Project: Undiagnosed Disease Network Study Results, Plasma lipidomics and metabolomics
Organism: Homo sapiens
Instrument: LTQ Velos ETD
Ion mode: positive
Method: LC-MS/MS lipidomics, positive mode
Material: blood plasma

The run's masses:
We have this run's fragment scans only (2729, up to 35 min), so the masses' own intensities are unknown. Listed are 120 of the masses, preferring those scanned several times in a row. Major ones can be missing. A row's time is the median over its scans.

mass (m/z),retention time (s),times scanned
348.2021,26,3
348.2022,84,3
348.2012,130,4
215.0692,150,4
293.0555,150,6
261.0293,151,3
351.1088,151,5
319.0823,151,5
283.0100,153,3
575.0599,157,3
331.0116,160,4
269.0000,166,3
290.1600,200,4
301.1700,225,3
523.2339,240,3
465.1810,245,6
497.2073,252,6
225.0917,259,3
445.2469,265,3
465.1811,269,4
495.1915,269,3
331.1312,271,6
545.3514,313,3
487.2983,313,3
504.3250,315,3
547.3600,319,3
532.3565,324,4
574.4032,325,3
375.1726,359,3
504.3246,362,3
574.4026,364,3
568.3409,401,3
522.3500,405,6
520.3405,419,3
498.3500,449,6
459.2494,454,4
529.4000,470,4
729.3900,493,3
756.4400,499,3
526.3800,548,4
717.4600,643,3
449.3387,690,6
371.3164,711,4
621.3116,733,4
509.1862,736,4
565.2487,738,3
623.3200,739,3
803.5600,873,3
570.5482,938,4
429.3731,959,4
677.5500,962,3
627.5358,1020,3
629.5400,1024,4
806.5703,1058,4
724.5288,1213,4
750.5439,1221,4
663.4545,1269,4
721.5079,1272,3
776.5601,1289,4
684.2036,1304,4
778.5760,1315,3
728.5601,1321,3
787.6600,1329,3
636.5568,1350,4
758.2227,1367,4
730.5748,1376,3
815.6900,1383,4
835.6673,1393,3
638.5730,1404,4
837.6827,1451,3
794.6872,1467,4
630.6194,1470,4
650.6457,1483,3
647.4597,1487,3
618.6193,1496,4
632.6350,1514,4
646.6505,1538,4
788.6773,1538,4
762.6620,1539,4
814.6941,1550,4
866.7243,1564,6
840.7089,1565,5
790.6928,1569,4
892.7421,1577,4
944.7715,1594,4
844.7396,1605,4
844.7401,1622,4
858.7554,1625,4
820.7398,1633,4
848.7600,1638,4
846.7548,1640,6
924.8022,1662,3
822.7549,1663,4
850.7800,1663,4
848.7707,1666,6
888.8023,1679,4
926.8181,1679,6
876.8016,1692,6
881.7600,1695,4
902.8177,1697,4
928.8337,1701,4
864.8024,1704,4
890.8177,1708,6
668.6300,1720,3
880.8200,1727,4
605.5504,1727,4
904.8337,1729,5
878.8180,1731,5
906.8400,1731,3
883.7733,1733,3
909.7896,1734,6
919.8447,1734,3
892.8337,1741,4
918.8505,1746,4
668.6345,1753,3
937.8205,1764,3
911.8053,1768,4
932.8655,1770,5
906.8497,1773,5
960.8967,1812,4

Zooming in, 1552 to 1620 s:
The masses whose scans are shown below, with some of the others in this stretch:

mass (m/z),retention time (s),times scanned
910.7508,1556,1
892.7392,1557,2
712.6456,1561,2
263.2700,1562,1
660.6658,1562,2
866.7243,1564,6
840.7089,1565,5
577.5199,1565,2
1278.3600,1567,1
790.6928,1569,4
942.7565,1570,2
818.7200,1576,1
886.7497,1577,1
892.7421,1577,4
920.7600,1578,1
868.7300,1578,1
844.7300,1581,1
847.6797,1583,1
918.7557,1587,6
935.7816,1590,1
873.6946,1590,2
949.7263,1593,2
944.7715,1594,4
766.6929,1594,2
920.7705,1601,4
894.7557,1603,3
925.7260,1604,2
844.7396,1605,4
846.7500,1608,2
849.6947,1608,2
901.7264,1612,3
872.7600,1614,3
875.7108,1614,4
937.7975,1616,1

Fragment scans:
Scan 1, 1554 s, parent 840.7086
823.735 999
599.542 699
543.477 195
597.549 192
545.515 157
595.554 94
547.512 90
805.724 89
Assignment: Tentative composition C53H94NO6+. Estimated probability 0.85. Class: Glycerolipids.

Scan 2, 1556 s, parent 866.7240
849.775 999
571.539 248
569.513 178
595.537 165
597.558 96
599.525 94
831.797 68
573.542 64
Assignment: Tentative composition C55H96NO6+. Much of the strong signal is not assigned to this ion.

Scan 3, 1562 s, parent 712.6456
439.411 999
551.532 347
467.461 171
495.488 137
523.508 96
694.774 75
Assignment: Ion formula C43H86NO6+; adduct and structure open. This scan alone may not settle the call.

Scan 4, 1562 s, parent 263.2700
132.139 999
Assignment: Tentative composition C14H35N2O2+. Estimated probability 0.74.

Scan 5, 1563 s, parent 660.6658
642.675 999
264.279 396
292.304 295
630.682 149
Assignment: Ion formula C44H86NO2+; adduct and structure open. This scan alone may not settle the call. Much of the strong signal is not assigned to this ion.

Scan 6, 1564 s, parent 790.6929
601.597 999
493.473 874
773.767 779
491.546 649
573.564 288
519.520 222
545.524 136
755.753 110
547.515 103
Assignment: Tentative composition C49H92NO6+.

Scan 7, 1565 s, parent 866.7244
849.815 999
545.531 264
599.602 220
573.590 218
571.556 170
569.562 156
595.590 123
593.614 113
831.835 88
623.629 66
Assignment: Tentative composition C55H96NO6+.

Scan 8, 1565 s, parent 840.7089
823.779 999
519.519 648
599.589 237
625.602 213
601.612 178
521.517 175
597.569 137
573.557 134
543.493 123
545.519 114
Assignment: Tentative composition C53H94NO6+. This scan alone may not settle the call.

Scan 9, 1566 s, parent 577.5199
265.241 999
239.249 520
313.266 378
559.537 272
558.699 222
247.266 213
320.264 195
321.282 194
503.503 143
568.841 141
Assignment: Ion formula C37H69O4+; adduct and structure open. This scan alone may not settle the call.

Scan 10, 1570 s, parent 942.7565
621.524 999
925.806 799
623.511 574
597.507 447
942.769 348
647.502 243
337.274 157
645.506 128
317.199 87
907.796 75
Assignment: Tentative composition C61H100NO6+. This scan alone may not settle the call. Estimated probability 0.77.

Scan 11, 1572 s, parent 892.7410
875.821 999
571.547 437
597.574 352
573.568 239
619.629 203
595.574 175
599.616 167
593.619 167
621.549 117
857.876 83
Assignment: Fragment formulas: 599.616 C42H79O+, 571.547 C39H71O2+. Tentative composition C57H98NO6+.

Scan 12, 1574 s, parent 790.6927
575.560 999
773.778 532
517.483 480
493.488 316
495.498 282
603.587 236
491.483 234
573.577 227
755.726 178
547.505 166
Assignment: Tentative composition C49H92NO6+. This scan alone may not settle the call.

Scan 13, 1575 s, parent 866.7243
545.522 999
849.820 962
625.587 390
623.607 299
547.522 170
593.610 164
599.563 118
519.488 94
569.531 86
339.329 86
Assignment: Tentative composition C55H96NO6+. Much of the strong signal is not assigned to this ion.

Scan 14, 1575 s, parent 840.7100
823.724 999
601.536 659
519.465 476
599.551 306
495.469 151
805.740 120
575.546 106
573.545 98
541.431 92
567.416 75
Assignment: Tentative composition C53H94NO6+.

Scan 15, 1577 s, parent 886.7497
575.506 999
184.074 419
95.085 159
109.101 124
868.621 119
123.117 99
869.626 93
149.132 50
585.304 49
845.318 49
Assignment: Low-mass fragments fit 149.132 C11H17+, 123.117 C9H15+, 109.101 C8H13+, 95.085 C7H11+. No formula scored well. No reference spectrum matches.

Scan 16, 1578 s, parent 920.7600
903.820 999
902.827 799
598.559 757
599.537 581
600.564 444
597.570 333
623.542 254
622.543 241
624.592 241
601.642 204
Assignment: Tentative composition C59H100NO6+. What was isolated is the M+2 isotope of that ion.

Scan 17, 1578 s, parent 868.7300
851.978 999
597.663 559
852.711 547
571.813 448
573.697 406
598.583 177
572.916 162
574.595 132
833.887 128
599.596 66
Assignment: Tentative composition C55H96NO6+. What was isolated is the M+2 isotope of that ion.

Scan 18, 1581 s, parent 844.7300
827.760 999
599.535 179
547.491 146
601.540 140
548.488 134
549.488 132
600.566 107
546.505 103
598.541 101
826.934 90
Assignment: Tentative composition C53H96NO6+. What was isolated is the M+2 isotope of that ion.

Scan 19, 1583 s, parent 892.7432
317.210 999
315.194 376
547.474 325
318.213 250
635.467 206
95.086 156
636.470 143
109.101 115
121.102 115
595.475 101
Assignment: Fragments: 635.467 C41H63O5+, 547.474 C35H63O4+. Ion formula C57H98NO6+; adduct and structure open.

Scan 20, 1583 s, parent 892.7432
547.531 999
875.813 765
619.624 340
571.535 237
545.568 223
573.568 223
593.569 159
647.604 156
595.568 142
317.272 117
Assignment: Ion formula C57H98NO6+; adduct and structure open. Estimated probability 0.96. Class: Glycerolipids. This scan alone may not settle the call.

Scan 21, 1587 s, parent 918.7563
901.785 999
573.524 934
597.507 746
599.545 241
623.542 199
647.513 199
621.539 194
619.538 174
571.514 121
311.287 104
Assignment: Tentative composition C59H100NO6+. Estimated probability 0.86. Class: Glycerolipids.

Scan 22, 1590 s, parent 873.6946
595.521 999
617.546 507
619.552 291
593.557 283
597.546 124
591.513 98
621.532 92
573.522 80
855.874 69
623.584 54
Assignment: C55H94NaO6+; most likely C55H94O6 as [M+Na]+. No structure assigned. Estimated probability 0.87. Class: Glycerolipids. This scan alone may not settle the call.

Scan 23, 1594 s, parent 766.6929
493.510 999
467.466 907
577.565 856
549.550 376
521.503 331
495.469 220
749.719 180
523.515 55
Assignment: Ion formula C47H92NO6+; adduct and structure open. This scan alone may not settle the call.

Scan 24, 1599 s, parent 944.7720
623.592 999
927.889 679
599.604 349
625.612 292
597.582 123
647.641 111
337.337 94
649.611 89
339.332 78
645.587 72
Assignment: Tentative composition C61H102NO6+. This scan alone may not settle the call.

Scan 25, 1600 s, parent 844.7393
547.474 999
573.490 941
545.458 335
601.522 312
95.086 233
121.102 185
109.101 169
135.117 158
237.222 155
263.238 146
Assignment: Fragment formulas: 573.490 C37H65O4+, 547.474 C35H63O4+, 545.458 C35H61O4+. [M+NH4]+ of TG 50:4, C53H94O6 (rule-based lipid annotation).

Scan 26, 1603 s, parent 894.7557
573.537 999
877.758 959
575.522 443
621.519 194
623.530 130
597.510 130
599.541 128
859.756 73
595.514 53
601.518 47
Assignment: Tentative composition C57H100NO6+. Estimated probability 0.85.

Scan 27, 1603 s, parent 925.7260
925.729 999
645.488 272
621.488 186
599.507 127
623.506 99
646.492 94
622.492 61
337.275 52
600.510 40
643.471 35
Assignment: Assigned ions: 623.506 C41H67O4+, 599.507 C39H67O4+, 337.275 C21H37O3+. C59H98NaO6+; most likely C59H98O6 as [M+Na]+. No structure assigned. Estimated probability 0.95. Class: Glycerolipids.

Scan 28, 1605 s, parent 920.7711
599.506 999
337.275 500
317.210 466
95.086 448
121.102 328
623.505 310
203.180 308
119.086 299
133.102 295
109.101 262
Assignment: Appears at about the same time as scan 27, and the two masses fit one molecule, C59H98O6, as [M+Na]+ there and [M+NH4]+ here. Peaks explained: 599.506 C39H67O4+, 337.275 C21H37O3+. Lipid: TG 56:8 (C59H98O6, [M+NH4]+).

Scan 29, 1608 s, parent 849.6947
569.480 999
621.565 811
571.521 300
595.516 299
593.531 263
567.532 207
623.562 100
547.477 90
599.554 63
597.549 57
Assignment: Comes out with scan 25, and together they fit one molecule, C53H94O6, as [M+NH4]+ there and [M+Na]+ here. So this ion is probably C53H94NaO6+.

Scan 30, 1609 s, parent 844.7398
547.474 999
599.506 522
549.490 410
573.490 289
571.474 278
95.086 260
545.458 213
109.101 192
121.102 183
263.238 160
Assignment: Fragments: 599.506 C39H67O4+, 573.490 C37H65O4+, 549.490 C35H65O4+, 547.474 C35H63O4+. Lipid: TG 50:4 (C53H94O6, [M+NH4]+).

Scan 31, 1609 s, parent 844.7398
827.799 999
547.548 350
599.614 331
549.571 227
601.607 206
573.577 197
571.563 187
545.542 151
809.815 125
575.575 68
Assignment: Assigned ions: 599.614 C42H79O+, 575.575 C39H75O2+, 547.548 C37H71O2+. Tentative composition C53H98NO6+.

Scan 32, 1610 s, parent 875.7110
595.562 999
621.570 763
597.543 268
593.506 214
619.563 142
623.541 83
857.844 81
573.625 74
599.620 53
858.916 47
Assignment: Ion formula C55H96NaO6+; adduct and structure open. This scan alone may not settle the call.

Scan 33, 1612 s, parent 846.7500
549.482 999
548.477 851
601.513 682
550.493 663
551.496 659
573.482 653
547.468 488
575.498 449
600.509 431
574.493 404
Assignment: Ion formula C53H98NO6+; adduct and structure open. What was isolated is the M+2 isotope of that ion.

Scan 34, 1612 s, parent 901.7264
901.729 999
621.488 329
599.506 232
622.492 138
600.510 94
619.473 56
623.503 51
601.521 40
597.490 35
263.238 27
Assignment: Tentative composition C57H98NaO6+.

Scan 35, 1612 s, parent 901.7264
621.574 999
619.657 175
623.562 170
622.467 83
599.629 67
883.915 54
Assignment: Ion formula C57H98NaO6+; adduct and structure open. This scan alone may not settle the call.

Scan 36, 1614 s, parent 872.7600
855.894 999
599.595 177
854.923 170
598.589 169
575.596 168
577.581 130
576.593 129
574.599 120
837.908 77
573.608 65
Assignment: Tentative composition C55H100NO6+. What was isolated is the M+2 isotope of that ion.

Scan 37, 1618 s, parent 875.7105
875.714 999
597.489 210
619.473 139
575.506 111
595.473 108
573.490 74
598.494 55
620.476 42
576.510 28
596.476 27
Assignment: Fragments: 619.473 C39H64NaO4+, 575.506 C37H67O4+, 573.490 C37H65O4+. C55H96NaO6+; most likely C55H96O6 as [M+Na]+. No structure assigned. Estimated probability 0.98. Class: Glycerolipids.

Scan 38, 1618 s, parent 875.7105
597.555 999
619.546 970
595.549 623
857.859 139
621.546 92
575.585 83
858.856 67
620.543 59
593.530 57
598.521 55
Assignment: Ion formula C55H96NaO6+; adduct and structure open. Estimated probability 0.96. Class: Glycerolipids. This scan alone may not settle the call.

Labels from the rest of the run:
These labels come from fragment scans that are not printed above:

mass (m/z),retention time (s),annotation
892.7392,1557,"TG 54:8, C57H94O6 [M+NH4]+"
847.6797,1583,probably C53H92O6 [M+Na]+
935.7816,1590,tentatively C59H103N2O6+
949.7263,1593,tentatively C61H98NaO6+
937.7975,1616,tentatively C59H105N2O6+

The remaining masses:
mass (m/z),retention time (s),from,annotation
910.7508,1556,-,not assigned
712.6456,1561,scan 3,probably C43H86NO6+
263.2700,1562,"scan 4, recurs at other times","tentatively C14H35N2O2+ (perhaps background, or a peak's tail)"
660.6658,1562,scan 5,probably C44H86NO2+ (the spectrum may be mixed)
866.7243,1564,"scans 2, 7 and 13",tentatively C55H96NO6+ (the spectrum may be mixed)
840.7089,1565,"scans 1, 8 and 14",tentatively C53H94NO6+
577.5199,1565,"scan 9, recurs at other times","probably C37H69O4+ (perhaps background, or a peak's tail)"
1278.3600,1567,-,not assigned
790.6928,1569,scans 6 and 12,tentatively C49H92NO6+
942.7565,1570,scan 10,tentatively C61H100NO6+
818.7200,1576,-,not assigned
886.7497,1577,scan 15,not assigned
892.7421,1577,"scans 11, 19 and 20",tentatively C57H98NO6+
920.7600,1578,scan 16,perhaps an isotope peak of C59H100NO6+
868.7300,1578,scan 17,perhaps an isotope peak of C55H96NO6+
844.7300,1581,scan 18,perhaps an isotope peak of C53H96NO6+
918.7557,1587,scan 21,tentatively C59H100NO6+
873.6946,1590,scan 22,probably C55H94O6 [M+Na]+
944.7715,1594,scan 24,tentatively C61H102NO6+
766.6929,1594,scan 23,probably C47H92NO6+
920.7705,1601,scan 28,"TG 56:8, C59H98O6 [M+NH4]+"
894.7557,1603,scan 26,tentatively C57H100NO6+
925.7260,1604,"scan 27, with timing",probably [M+Na]+ of the molecule that gives 920.7705 (TG 56:8)
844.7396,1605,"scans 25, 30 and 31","TG 50:4, C53H94O6 [M+NH4]+"
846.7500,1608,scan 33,perhaps an isotope peak of C53H98NO6+
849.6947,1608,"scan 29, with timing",probably [M+Na]+ of the molecule that gives 844.7396 (TG 50:4)
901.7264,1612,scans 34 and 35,tentatively C57H98NaO6+
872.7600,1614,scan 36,perhaps an isotope peak of C55H100NO6+
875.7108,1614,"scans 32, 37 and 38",probably C55H96O6 [M+Na]+

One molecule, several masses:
- At 1601 s, 2 masses probably come from one molecule, TG 56:8 (C59H98O6): 920.7705 [M+NH4]+ and 925.7260 [M+Na]+.
- At 1605 s, 2 masses probably come from one molecule, TG 50:4 (C53H94O6): 844.7396 [M+NH4]+ and 849.6947 [M+Na]+.